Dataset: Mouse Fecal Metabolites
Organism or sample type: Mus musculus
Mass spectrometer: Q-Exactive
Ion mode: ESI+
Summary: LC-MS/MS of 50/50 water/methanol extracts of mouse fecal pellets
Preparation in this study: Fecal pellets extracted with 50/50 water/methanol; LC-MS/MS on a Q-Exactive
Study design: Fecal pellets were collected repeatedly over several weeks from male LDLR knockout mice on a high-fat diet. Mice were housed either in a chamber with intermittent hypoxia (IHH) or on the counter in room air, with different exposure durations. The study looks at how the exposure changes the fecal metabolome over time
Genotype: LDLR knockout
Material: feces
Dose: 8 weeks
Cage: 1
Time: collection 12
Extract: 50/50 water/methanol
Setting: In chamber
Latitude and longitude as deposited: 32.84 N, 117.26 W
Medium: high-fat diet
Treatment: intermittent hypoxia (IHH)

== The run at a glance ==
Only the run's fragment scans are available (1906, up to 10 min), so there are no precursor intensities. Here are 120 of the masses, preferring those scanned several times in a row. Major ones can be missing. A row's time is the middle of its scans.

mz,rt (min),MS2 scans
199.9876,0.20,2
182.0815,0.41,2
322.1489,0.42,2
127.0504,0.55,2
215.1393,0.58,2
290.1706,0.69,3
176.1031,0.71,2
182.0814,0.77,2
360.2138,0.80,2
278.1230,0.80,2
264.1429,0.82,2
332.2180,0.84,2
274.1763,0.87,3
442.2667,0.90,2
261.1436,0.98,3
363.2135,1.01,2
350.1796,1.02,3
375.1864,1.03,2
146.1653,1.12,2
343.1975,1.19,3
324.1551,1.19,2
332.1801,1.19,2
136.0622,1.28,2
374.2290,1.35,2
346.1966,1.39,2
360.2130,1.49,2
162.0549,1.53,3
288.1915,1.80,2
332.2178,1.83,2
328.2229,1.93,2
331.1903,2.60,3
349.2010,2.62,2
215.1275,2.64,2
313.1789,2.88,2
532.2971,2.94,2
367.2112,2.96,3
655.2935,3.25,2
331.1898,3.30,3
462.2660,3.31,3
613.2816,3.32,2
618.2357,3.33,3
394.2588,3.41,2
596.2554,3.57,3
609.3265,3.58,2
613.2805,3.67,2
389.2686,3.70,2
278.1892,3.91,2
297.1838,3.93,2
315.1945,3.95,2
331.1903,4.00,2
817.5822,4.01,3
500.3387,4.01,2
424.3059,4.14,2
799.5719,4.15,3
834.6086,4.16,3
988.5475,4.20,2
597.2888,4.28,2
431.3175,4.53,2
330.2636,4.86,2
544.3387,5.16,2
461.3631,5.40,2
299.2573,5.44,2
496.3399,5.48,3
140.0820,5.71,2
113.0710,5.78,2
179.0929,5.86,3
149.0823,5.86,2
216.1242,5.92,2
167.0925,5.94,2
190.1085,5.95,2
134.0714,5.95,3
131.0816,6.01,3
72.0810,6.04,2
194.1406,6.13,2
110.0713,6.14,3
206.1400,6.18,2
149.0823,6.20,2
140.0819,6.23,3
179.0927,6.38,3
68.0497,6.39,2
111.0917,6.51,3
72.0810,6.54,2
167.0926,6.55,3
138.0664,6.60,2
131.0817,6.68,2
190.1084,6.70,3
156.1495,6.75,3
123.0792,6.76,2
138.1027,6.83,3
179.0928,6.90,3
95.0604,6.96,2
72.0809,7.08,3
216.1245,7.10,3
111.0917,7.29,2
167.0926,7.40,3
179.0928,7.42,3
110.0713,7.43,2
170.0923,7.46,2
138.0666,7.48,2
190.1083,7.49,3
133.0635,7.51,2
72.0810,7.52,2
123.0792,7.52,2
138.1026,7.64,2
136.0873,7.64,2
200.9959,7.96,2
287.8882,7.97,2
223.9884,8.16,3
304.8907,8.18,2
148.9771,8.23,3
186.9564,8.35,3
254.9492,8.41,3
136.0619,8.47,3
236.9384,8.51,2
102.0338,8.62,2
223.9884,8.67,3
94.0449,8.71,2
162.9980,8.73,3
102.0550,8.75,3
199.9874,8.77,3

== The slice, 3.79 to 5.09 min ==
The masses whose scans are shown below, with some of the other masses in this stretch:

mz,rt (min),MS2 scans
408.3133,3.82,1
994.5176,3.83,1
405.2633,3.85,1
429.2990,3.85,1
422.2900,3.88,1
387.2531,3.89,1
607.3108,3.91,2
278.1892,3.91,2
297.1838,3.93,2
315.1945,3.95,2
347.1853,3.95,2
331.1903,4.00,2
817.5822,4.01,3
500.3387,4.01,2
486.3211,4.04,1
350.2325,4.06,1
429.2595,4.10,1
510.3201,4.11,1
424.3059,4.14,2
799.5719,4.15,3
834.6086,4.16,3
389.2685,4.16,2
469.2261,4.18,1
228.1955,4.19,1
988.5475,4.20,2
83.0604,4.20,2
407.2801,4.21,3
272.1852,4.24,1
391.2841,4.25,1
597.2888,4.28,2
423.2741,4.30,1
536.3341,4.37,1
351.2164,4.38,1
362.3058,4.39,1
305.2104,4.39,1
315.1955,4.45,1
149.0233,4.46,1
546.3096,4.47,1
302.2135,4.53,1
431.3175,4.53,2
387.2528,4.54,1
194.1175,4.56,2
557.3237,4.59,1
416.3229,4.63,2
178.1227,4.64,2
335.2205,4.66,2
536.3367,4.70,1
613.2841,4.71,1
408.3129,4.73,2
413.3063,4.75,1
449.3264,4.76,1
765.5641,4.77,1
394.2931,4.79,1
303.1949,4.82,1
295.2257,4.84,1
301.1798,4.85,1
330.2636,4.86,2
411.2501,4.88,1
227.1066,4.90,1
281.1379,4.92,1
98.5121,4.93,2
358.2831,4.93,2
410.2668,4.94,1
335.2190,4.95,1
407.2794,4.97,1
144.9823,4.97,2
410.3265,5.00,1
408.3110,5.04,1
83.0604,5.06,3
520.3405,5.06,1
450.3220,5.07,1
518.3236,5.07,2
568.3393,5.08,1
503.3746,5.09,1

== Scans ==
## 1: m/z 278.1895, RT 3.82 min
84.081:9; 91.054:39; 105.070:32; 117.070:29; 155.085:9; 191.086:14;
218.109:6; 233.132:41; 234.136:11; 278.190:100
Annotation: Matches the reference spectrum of Amitriptyline. Formula C20H23N, ion [M+H]+, structure CN(C)CCC=C1c2ccccc2CCc2ccccc21. Class: Benzenoids > Dibenzocycloheptenes.
Annotated peaks: 84.081 = C5H10N+; 91.054 = C7H7+ benzyl/tropylium; 105.070 = C8H9+; 117.070 = C9H9+; 155.085 = C12H11+; 191.086 = C15H11+ loss of C5H13N; 218.109 = C17H14+•; 233.132 = C18H17+ loss of C2H7N; 278.190 = precursor

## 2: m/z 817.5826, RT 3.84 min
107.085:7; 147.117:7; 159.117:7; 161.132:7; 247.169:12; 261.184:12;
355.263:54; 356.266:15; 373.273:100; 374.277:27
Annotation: Ion formula C48H81O10+; adduct and structure open. Class: Steroids and steroid derivatives.
Annotated peaks: 107.085 = C8H11+; 147.117 = C11H15+; 159.117 = C12H15+; 161.132 = C12H17+; 247.169 = C16H23O2+; 261.184 = C17H25O2+; 355.263 = C24H35O2+; 373.273 = C24H37O3+

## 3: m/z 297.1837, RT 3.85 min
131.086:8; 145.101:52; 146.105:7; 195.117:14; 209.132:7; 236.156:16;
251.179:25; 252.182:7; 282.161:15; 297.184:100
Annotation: Ion formula C20H25O2+; adduct and structure open. Class: Prenol lipids.
Annotated peaks: 131.086 = C10H11+; 145.101 = C11H13+; 195.117 = C15H15+; 209.132 = C16H17+ loss of C4H8O2; 236.156 = C18H20+•; 251.179 = C19H23+ loss of CH2O2; 282.161 = C19H22O2+•; 297.184 = precursor

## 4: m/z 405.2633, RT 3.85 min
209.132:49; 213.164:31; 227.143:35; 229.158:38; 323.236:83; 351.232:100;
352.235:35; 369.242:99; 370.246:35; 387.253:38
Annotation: Ion formula C24H37O5+; adduct and structure open. Class: Steroids and steroid derivatives. May be an in-source fragment.
Annotated peaks: 209.132 = C16H17+; 213.164 = C16H21+; 227.143 = C16H19O+; 229.158 = C16H21O+; 323.236 = C23H31O+; 351.232 = C24H31O2+ loss of 3 H2O; 369.242 = C24H33O3+ loss of 2 H2O; 387.253 = C24H35O4+ loss of H2O

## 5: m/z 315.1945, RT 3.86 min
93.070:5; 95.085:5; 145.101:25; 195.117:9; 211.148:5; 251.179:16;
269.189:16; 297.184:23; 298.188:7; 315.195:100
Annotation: Ion formula C20H27O3+; adduct and structure open. Class: Prenol lipids.
Annotated peaks: 93.070 = C7H9+; 95.085 = C7H11+; 145.101 = C11H13+; 195.117 = C15H15+; 211.148 = C16H19+; 251.179 = C19H23+ loss of CH2O2 + H2O; 269.189 = C19H25O+ loss of CH2O2; 297.184 = C20H25O2+ loss of H2O; 315.195 = precursor

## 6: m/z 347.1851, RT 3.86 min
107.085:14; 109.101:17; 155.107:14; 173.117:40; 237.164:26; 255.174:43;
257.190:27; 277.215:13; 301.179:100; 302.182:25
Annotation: C20H27O5+; most likely C20H26O5 as [M+H]+. No structure assigned.
Annotated peaks: 107.085 = C8H11+; 109.101 = C8H13+; 155.107 = C9H15O2+; 173.117 = C9H17O3+; 237.164 = C18H21+; 255.174 = C18H23O+ loss of C2H4O4; 257.190 = C18H25O+ loss of C2H2O4; 301.179 = C19H25O3+ loss of CH2O2

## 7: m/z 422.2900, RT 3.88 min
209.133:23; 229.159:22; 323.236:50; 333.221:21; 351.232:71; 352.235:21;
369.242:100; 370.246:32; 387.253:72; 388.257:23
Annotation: Tentatively 3a-7,12-diketo-cholanic-acid, CC(CCC(=O)O)C1CCC2C3C(=O)CC4CC(O)CCC4(C)C3CC(=O)C12C or a related isomer (C24H36O5, [M+NH4]+). Class: Steroids and steroid derivatives.
Annotated peaks: 209.133 = C16H17+; 229.159 = C16H21O+; 323.236 = C23H31O+; 333.221 = C24H29O+; 351.232 = C24H31O2+; 369.242 = C24H33O3+ loss of 2 H2O + NH3; 387.253 = C24H35O4+ loss of H2O + NH3
Ranked candidates for C24H36O5 [M+NH4]+: 0.34 3a-7,12-diketo-cholanic-acid, CC(CCC(=O)O)C1CCC2C3C(=O)CC4CC(O)CCC4(C)C3CC(=O)C12C; 0.05 3alpha-Hydroxy-1,7-dioxo-5beta-cholan-24-oic Acid, CC(CCC(=O)O)C1CCC2C3C(=O)CC4CC(O)CC(=O)C4(C)C3CCC12C; 0.03 CC(CCC(=O)O)C1CCC2C3CC(=O)C4CC(=O)CCC4(C)C3CC(O)C12C; 0.58 not listed

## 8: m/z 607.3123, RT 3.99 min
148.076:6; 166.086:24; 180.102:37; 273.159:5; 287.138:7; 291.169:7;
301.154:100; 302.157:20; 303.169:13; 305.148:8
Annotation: C33H43N4O7+; most likely C33H42N4O7 as [M+H]+. No structure assigned. Class: Tetrapyrroles and derivatives.
Annotated peaks: 148.076 = C9H10NO+; 166.086 = C9H12NO2+; 180.102 = C10H14NO2+; 273.159 = C16H21N2O2+; 287.138 = C16H19N2O3+; 291.169 = C16H23N2O3+; 301.154 = C17H21N2O3+; 305.148 = C16H21N2O4+

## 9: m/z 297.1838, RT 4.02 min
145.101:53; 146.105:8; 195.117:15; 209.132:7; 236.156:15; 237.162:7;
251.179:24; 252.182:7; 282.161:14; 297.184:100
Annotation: Ion formula C20H25O2+; adduct and structure open. Class: Prenol lipids.
Annotated peaks: 145.101 = C11H13+; 195.117 = C15H15+; 209.132 = C16H17+ loss of C4H8O2; 236.156 = C18H20+•; 251.179 = C19H23+ loss of CH2O2; 282.161 = C19H22O2+•; 297.184 = precursor

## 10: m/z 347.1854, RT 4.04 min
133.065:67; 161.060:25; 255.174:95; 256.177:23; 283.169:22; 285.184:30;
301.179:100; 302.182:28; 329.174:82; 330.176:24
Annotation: Ion formula C20H27O5+; adduct and structure open.
Annotated peaks: 133.065 = C9H9O+; 161.060 = C10H9O2+; 255.174 = C18H23O+ loss of C2H4O4; 283.169 = C19H23O2+ loss of CH2O2 + H2O; 285.184 = C19H25O2+ loss of CH2O3; 301.179 = C19H25O3+ loss of CH2O2; 329.174 = C20H25O4+ loss of H2O

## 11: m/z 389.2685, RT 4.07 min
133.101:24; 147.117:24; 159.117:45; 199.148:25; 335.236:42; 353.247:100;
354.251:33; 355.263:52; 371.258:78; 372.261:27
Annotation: Ion formula C24H37O4+; adduct and structure open. Class: Steroids and steroid derivatives.
Annotated peaks: 133.101 = C10H13+; 147.117 = C11H15+; 159.117 = C12H15+; 199.148 = C15H19+; 335.236 = C24H31O+ loss of 3 H2O; 353.247 = C24H33O2+ loss of 2 H2O; 371.258 = C24H35O3+ loss of H2O

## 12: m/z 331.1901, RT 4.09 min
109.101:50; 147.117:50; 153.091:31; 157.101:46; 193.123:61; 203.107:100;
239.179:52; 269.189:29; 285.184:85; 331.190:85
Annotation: C20H27O4+; most likely C20H26O4 as [M+H]+. No structure assigned.
Annotated peaks: 109.101 = C8H13+; 147.117 = C11H15+; 153.091 = C9H13O2+; 157.101 = C12H13+; 193.123 = C12H17O2+; 203.107 = C13H15O2+; 239.179 = C18H23+ loss of C2H4O4; 269.189 = C19H25O+ loss of CH2O3; 285.184 = C19H25O2+ loss of CH2O2; 331.190 = precursor
Ranked candidates for C20H26O4 [M+H]+: 0.24 CC(C(=O)O)c1ccc2c(c1)CCC1C(C)(C(=O)O)CCCC21C; 0.05 15-Hydroxy-7-oxodehydroabietic acid, CC(C)(O)c1ccc2c(c1)C(=O)CC1C(C)(C(=O)O)CCCC21C; 0.71 not listed

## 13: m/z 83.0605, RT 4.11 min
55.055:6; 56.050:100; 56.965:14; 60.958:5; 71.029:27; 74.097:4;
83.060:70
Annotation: C4H7N2+; most likely C4H6N2 as [M+H]+. No structure assigned.
Annotated peaks: 56.050 = C3H6N+ loss of HCN; 83.060 = precursor
Ranked candidates for C4H6N2 [M+H]+: 0.48 Fomepizole, Cc1cn[nH]c1; 0.06 4-methylimidazole, Cc1cnc[nH]1; 0.46 not listed

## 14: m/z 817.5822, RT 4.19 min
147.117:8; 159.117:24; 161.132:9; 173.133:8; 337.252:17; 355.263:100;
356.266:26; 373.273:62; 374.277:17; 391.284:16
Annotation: Ion formula C48H81O10+; adduct and structure open. Class: Steroids and steroid derivatives.
Annotated peaks: 147.117 = C11H15+; 159.117 = C12H15+; 161.132 = C12H17+; 173.133 = C13H17+; 337.252 = C24H33O+; 355.263 = C24H35O2+; 373.273 = C24H37O3+; 391.284 = C24H39O4+

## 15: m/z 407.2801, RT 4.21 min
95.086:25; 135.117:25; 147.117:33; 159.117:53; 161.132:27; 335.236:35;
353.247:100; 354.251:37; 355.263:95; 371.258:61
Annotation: C24H38O5, [M+H]+: CC(CCC(=O)O)C1CCC2C3C(=O)C(O)C4CC(O)CCC4(C)C3CCC12C or an isomer (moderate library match). Could also be 3-alpha-7-beta-12-keto (CC(CCC(=O)O)C1CCC2C3C(O)CC4CC(O)CCC4(C)C3CC(=O)C12C).
Annotated peaks: 95.086 = C7H11+; 135.117 = C10H15+; 147.117 = C11H15+; 159.117 = C12H15+; 161.132 = C12H17+; 335.236 = C24H31O+; 353.247 = C24H33O2+ loss of 3 H2O; 371.258 = C24H35O3+ loss of 2 H2O

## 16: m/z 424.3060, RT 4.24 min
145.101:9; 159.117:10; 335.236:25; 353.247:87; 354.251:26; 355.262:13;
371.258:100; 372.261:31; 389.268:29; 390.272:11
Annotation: Comes out with scan 15, and the two masses fit one molecule, C24H38O5, as [M+H]+ there and [M+NH4]+ here. From this scan alone: [M+NH4]+ of C24H38O5; probably 3-Dehydrocholic acid, CC(CCC(=O)O)C1CCC2C3C(O)CC4CC(=O)CCC4(C)C3CC(O)C12C or a near isomer. Class: Steroids and steroid derivatives.
Annotated peaks: 145.101 = C11H13+; 159.117 = C12H15+; 335.236 = C24H31O+; 353.247 = C24H33O2+; 371.258 = C24H35O3+ loss of 2 H2O + NH3; 389.268 = C24H37O4+ loss of H2O + NH3
Ranked candidates for C24H38O5 [M+NH4]+: 0.38 3-Dehydrocholic acid, CC(CCC(=O)O)C1CCC2C3C(O)CC4CC(=O)CCC4(C)C3CC(O)C12C; 0.62 not listed

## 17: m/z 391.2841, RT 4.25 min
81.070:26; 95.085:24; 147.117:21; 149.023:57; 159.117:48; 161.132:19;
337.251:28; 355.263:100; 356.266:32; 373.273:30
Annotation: Ion formula C24H39O4+; adduct and structure open. Class: Steroids and steroid derivatives.
Annotated peaks: 81.070 = C6H9+; 95.085 = C7H11+; 147.117 = C11H15+; 149.023 = C8H5O3+; 159.117 = C12H15+; 161.132 = C12H17+; 337.251 = C24H33O+ loss of 3 H2O; 355.263 = C24H35O2+ loss of 2 H2O; 373.273 = C24H37O3+ loss of H2O

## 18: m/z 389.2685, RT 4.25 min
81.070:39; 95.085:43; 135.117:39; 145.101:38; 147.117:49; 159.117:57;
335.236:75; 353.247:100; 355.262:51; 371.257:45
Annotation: Elutes with scan 16, and together they fit one molecule, C24H38O5, as [M+NH4]+ there and [M+H-H2O]+ here. So this ion is probably C24H37O4+.
Annotated peaks: 81.070 = C6H9+; 95.085 = C7H11+; 135.117 = C10H15+; 145.101 = C11H13+; 147.117 = C11H15+; 159.117 = C12H15+; 335.236 = C24H31O+ loss of 3 H2O; 353.247 = C24H33O2+ loss of 2 H2O; 371.257 = C24H35O3+ loss of H2O

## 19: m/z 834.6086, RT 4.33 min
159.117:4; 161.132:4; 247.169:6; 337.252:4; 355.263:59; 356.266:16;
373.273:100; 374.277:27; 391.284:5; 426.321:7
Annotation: Ion formula C48H84NO10+; adduct and structure open.
Annotated peaks: 159.117 = C12H15+; 247.169 = C16H23O2+; 337.252 = C24H33O+; 355.263 = C24H35O2+; 373.273 = C24H37O3+; 391.284 = C24H39O4+; 426.321 = C24H44NO5+

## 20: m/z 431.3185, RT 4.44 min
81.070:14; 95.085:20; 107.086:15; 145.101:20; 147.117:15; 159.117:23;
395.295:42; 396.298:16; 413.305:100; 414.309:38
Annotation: Ion formula C27H43O4+; adduct and structure open. Class: Steroids and steroid derivatives.
Annotated peaks: 81.070 = C6H9+; 95.085 = C7H11+; 107.086 = C8H11+; 145.101 = C11H13+; 147.117 = C11H15+; 159.117 = C12H15+; 395.295 = C27H39O2+ loss of 2 H2O; 413.305 = C27H41O3+ loss of H2O

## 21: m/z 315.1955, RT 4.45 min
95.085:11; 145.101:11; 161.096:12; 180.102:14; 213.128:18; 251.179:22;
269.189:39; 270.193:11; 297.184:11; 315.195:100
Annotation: Ion formula C20H27O3+; adduct and structure open. Class: Prenol lipids.
Annotated peaks: 95.085 = C7H11+; 145.101 = C11H13+; 161.096 = C11H13O+; 213.128 = C15H17O+; 251.179 = C19H23+ loss of CH2O2 + H2O; 269.189 = C19H25O+ loss of CH2O2; 297.184 = C20H25O2+ loss of H2O; 315.195 = precursor

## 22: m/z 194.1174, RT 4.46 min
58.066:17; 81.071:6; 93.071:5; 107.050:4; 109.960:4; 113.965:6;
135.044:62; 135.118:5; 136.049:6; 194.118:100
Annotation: Ion formula C11H16NO2+; adduct and structure open.
Annotated peaks: 58.066 = C3H8N+; 81.071 = C6H9+; 93.071 = C7H9+; 135.044 = C8H7O2+ loss of C3H9N; 194.118 = precursor

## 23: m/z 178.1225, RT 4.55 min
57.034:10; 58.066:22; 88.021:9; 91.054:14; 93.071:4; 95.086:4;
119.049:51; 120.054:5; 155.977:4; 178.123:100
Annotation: Ion formula C11H16NO+; adduct and structure open.
Annotated peaks: 57.034 = C3H5O+; 58.066 = C3H8N+; 91.054 = C7H7+ loss of C4H9NO; 93.071 = C7H9+ loss of C4H7NO; 95.086 = C7H11+ loss of C4H5NO; 119.049 = C8H7O+ loss of C3H9N; 178.123 = precursor
Ranked candidates for C11H16NO [M]+: 0.28 (3-formylphenyl)methyl-trimethylazanium, C[N+](C)(C)Cc1cccc(C=O)c1; 0.27 (2-formylphenyl)methyl-trimethylazanium, C[N+](C)(C)Cc1ccccc1C=O; 0.16 trimethyl(phenacyl)azanium, C[N+](C)(C)CC(=O)c1ccccc1; 0.04 (4-formylphenyl)methyl-trimethylazanium, C[N+](C)(C)Cc1ccc(C=O)cc1; 0.25 not listed

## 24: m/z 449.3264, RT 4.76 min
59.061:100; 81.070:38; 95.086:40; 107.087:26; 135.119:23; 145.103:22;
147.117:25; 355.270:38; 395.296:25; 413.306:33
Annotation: Ion formula C27H45O5+; adduct and structure open. This scan alone may not settle the call.

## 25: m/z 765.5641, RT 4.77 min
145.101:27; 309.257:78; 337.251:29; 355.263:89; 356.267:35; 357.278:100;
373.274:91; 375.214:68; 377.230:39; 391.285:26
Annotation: Ion formula probably C48H77O7+.
Annotated peaks: 145.101 = C11H13+; 309.257 = C23H33+; 337.251 = C24H33O+; 355.263 = C24H35O2+; 357.278 = C24H37O2+; 373.274 = C24H37O3+; 377.230 = C22H33O5+; 391.285 = C24H39O4+
Ranked candidates for C48H76O7 [M+H]+: 0.29 CC(CCC(=O)OC1CCC2(C)C(CCC3C2CC(O)C2(C)C(C(C)CCC(=O)O)CCC32)C1)C1CCC2C3CCC4CC(O)CCC4(C)C3CC(=O)C12C; 0.04 CC(CCC(=O)O)C1CCC2C3C(O)CC4CC(OC(=O)CCC(C)C5CCC6C7CCC8CC(O)CCC8(C)C7CC(=O)C56C)CCC4(C)C3CCC12C (in silico); 0.67 not listed

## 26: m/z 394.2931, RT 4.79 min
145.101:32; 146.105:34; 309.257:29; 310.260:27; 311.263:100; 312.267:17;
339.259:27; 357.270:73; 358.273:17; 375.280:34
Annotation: Ion formula probably C23H40NO4+. This scan alone may not settle the call.

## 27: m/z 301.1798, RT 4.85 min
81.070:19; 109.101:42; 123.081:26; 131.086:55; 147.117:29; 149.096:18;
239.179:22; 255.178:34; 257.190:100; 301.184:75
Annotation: Neutral losses: CO2 to 257.190. Formula candidates: C19H25O3+ 0.87. Under C19H25O3+: assigned ions: 257.190 C18H25O+, 239.179 C18H23+, 149.096 C10H13O+, 147.117 C11H15+, 131.086 C10H11+, 123.081 C8H11O+, 109.101 C8H13+, 81.070 C6H9+. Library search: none. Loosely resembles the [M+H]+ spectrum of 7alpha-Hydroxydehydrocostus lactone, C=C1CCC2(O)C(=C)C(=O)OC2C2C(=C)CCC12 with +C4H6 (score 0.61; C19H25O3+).

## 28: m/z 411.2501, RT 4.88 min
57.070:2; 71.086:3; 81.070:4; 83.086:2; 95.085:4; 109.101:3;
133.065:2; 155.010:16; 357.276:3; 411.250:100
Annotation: Ion formula probably C24H36NaO4+.
Annotated peaks: 57.070 = C4H9+; 71.086 = C5H11+; 81.070 = C6H9+; 83.086 = C6H11+; 95.085 = C7H11+; 109.101 = C8H13+; 133.065 = C9H9O+; 411.250 = precursor

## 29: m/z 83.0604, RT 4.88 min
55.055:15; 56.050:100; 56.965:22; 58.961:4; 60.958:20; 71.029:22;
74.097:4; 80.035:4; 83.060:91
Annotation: [M+H]+ of C4H6N2; best candidate, uncertain: Fomepizole, Cc1cn[nH]c1. Class: Azoles.
Annotated peaks: 56.050 = C3H6N+ loss of HCN; 83.060 = precursor
Ranked candidates for C4H6N2 [M+H]+: 0.67 Fomepizole, Cc1cn[nH]c1; 0.07 4-methylimidazole, Cc1cnc[nH]1; 0.26 not listed

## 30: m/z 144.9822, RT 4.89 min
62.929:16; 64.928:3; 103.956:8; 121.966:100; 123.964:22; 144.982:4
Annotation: Reads as inorganic or metal-containing ion.

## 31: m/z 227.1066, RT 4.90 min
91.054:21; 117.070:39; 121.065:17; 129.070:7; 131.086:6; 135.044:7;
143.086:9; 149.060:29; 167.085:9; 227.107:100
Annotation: [M+H]+ of C15H14O2; best candidate, uncertain: Pinosylvin methyl ether, COc1cc(O)cc(C=Cc2ccccc2)c1. Class: Stilbenes.
Annotated peaks: 91.054 = C7H7+; 117.070 = C9H9+; 121.065 = C8H9O+; 129.070 = C10H9+ loss of C5H6O2; 131.086 = C10H11+ loss of C5H4O2; 135.044 = C8H7O2+ loss of C7H8; 143.086 = C11H11+ loss of C4H4O2; 149.060 = C9H9O2+ loss of C6H6; 167.085 = C13H11+ loss of C2H4O2; 227.107 = precursor
Ranked candidates for C15H14O2 [M+H]+: 0.65 Pinosylvin methyl ether, COc1cc(O)cc(C=Cc2ccccc2)c1; 0.04 C=C1C(OC)=CC(=O)C1C=Cc1ccccc1; 0.03 5-methoxy-2-[(E)-2-phenylethenyl]phenol, COc1ccc(C=Cc2ccccc2)c(O)c1; 0.28 not listed

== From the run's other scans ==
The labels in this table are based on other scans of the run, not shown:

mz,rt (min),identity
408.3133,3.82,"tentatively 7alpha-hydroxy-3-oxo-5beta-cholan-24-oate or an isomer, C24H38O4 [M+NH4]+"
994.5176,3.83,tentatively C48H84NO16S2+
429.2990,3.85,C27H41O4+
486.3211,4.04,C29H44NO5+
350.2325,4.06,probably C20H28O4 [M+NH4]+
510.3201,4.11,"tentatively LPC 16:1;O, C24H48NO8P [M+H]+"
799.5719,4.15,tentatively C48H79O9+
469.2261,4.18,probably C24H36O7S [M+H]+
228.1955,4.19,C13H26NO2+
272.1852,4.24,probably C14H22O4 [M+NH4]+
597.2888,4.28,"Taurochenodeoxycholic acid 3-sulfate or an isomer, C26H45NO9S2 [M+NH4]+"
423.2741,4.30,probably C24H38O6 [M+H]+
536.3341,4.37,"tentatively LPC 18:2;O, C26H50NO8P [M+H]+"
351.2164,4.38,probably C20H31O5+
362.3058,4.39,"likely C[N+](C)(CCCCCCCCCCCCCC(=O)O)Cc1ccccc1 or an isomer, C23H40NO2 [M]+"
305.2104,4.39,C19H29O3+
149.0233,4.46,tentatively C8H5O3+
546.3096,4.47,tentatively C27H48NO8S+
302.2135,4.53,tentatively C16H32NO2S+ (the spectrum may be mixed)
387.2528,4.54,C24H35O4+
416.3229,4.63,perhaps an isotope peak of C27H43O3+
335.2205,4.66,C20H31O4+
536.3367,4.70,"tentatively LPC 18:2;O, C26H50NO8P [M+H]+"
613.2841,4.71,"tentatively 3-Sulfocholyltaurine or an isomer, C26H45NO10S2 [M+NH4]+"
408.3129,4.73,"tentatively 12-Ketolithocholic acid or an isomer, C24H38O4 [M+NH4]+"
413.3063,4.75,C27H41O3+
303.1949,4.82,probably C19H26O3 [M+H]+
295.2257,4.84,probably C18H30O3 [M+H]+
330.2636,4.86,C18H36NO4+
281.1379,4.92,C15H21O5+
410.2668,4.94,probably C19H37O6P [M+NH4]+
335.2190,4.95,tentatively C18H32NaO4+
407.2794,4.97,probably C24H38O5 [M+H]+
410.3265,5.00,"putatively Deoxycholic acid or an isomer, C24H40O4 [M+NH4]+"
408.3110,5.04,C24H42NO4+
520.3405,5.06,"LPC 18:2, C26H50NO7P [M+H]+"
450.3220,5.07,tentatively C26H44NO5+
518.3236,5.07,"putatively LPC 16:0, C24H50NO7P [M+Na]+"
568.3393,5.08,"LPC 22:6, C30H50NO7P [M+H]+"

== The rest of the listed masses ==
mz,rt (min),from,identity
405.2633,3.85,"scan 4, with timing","probably [M+H]+ of the molecule that gives 422.2900 (tentatively 3a-7,12-diketo-cholanic-acid or an isomer)"
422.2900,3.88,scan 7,"tentatively 3a-7,12-diketo-cholanic-acid or an isomer, C24H36O5 [M+NH4]+"
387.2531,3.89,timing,"probably [M+H-H2O]+ of the molecule that gives 422.2900 (tentatively 3a-7,12-diketo-cholanic-acid or an isomer)"
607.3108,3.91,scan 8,probably C33H42N4O7 [M+H]+
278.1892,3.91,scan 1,"putatively Amitriptyline, C20H23N [M+H]+"
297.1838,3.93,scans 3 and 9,C20H25O2+
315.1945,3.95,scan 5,C20H27O3+
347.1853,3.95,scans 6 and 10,probably C20H26O5 [M+H]+
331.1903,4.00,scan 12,probably C20H26O4 [M+H]+
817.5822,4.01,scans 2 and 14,C48H81O10+
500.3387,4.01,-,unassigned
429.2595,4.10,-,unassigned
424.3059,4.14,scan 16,"likely 3-Dehydrocholic acid or an isomer, C24H38O5 [M+NH4]+"
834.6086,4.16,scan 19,C48H84NO10+
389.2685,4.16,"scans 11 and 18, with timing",probably [M+H-H2O]+ of the molecule that gives 424.3059 (likely 3-Dehydrocholic acid or an isomer)
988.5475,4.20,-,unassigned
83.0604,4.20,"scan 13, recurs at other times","probably C4H6N2 [M+H]+ (perhaps background, or a peak's tail)"
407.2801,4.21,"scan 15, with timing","tentatively CC(CCC(=O)O)C1CCC2C3C(=O)C(O)C4CC(O)CCC4(C)C3CCC12C or an isomer, C24H38O5 [M+H]+, though it may just be [M+H]+ of the molecule that gives 424.3059 (likely 3-Dehydrocholic acid or an isomer)"
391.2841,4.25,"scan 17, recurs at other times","C24H39O4+ (perhaps background, or a peak's tail)"
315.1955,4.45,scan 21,C20H27O3+
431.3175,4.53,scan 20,C27H43O4+
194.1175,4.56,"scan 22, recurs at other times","C11H16NO2+ (perhaps background, or a peak's tail)"
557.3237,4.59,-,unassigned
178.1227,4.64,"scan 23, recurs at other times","C11H16NO+ (perhaps background, or a peak's tail)"
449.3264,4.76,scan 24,probably C27H45O5+
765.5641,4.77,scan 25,tentatively C48H77O7+
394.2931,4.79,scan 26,tentatively C23H40NO4+
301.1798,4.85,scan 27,unassigned
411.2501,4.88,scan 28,tentatively C24H36NaO4+
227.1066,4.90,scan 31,"tentatively Pinosylvin methyl ether, C15H14O2 [M+H]+"
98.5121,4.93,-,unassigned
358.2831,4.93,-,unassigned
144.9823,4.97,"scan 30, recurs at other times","probably an inorganic or metal-containing ion (perhaps background, or a peak's tail)"
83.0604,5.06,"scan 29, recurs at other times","tentatively Fomepizole, C4H6N2 [M+H]+ (perhaps background, or a peak's tail)"
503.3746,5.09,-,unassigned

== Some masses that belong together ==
- At 3.88 min, 3 masses probably come from one molecule, tentatively 3a-7,12-diketo-cholanic-acid or an isomer (C24H36O5): 422.2900 [M+NH4]+, 405.2633 [M+H]+ and 387.2531 [M+H-H2O]+.
- At 4.14 min, 2 masses probably come from one molecule, likely 3-Dehydrocholic acid or an isomer (C24H38O5): 424.3059 [M+NH4]+ and 389.2685 [M+H-H2O]+.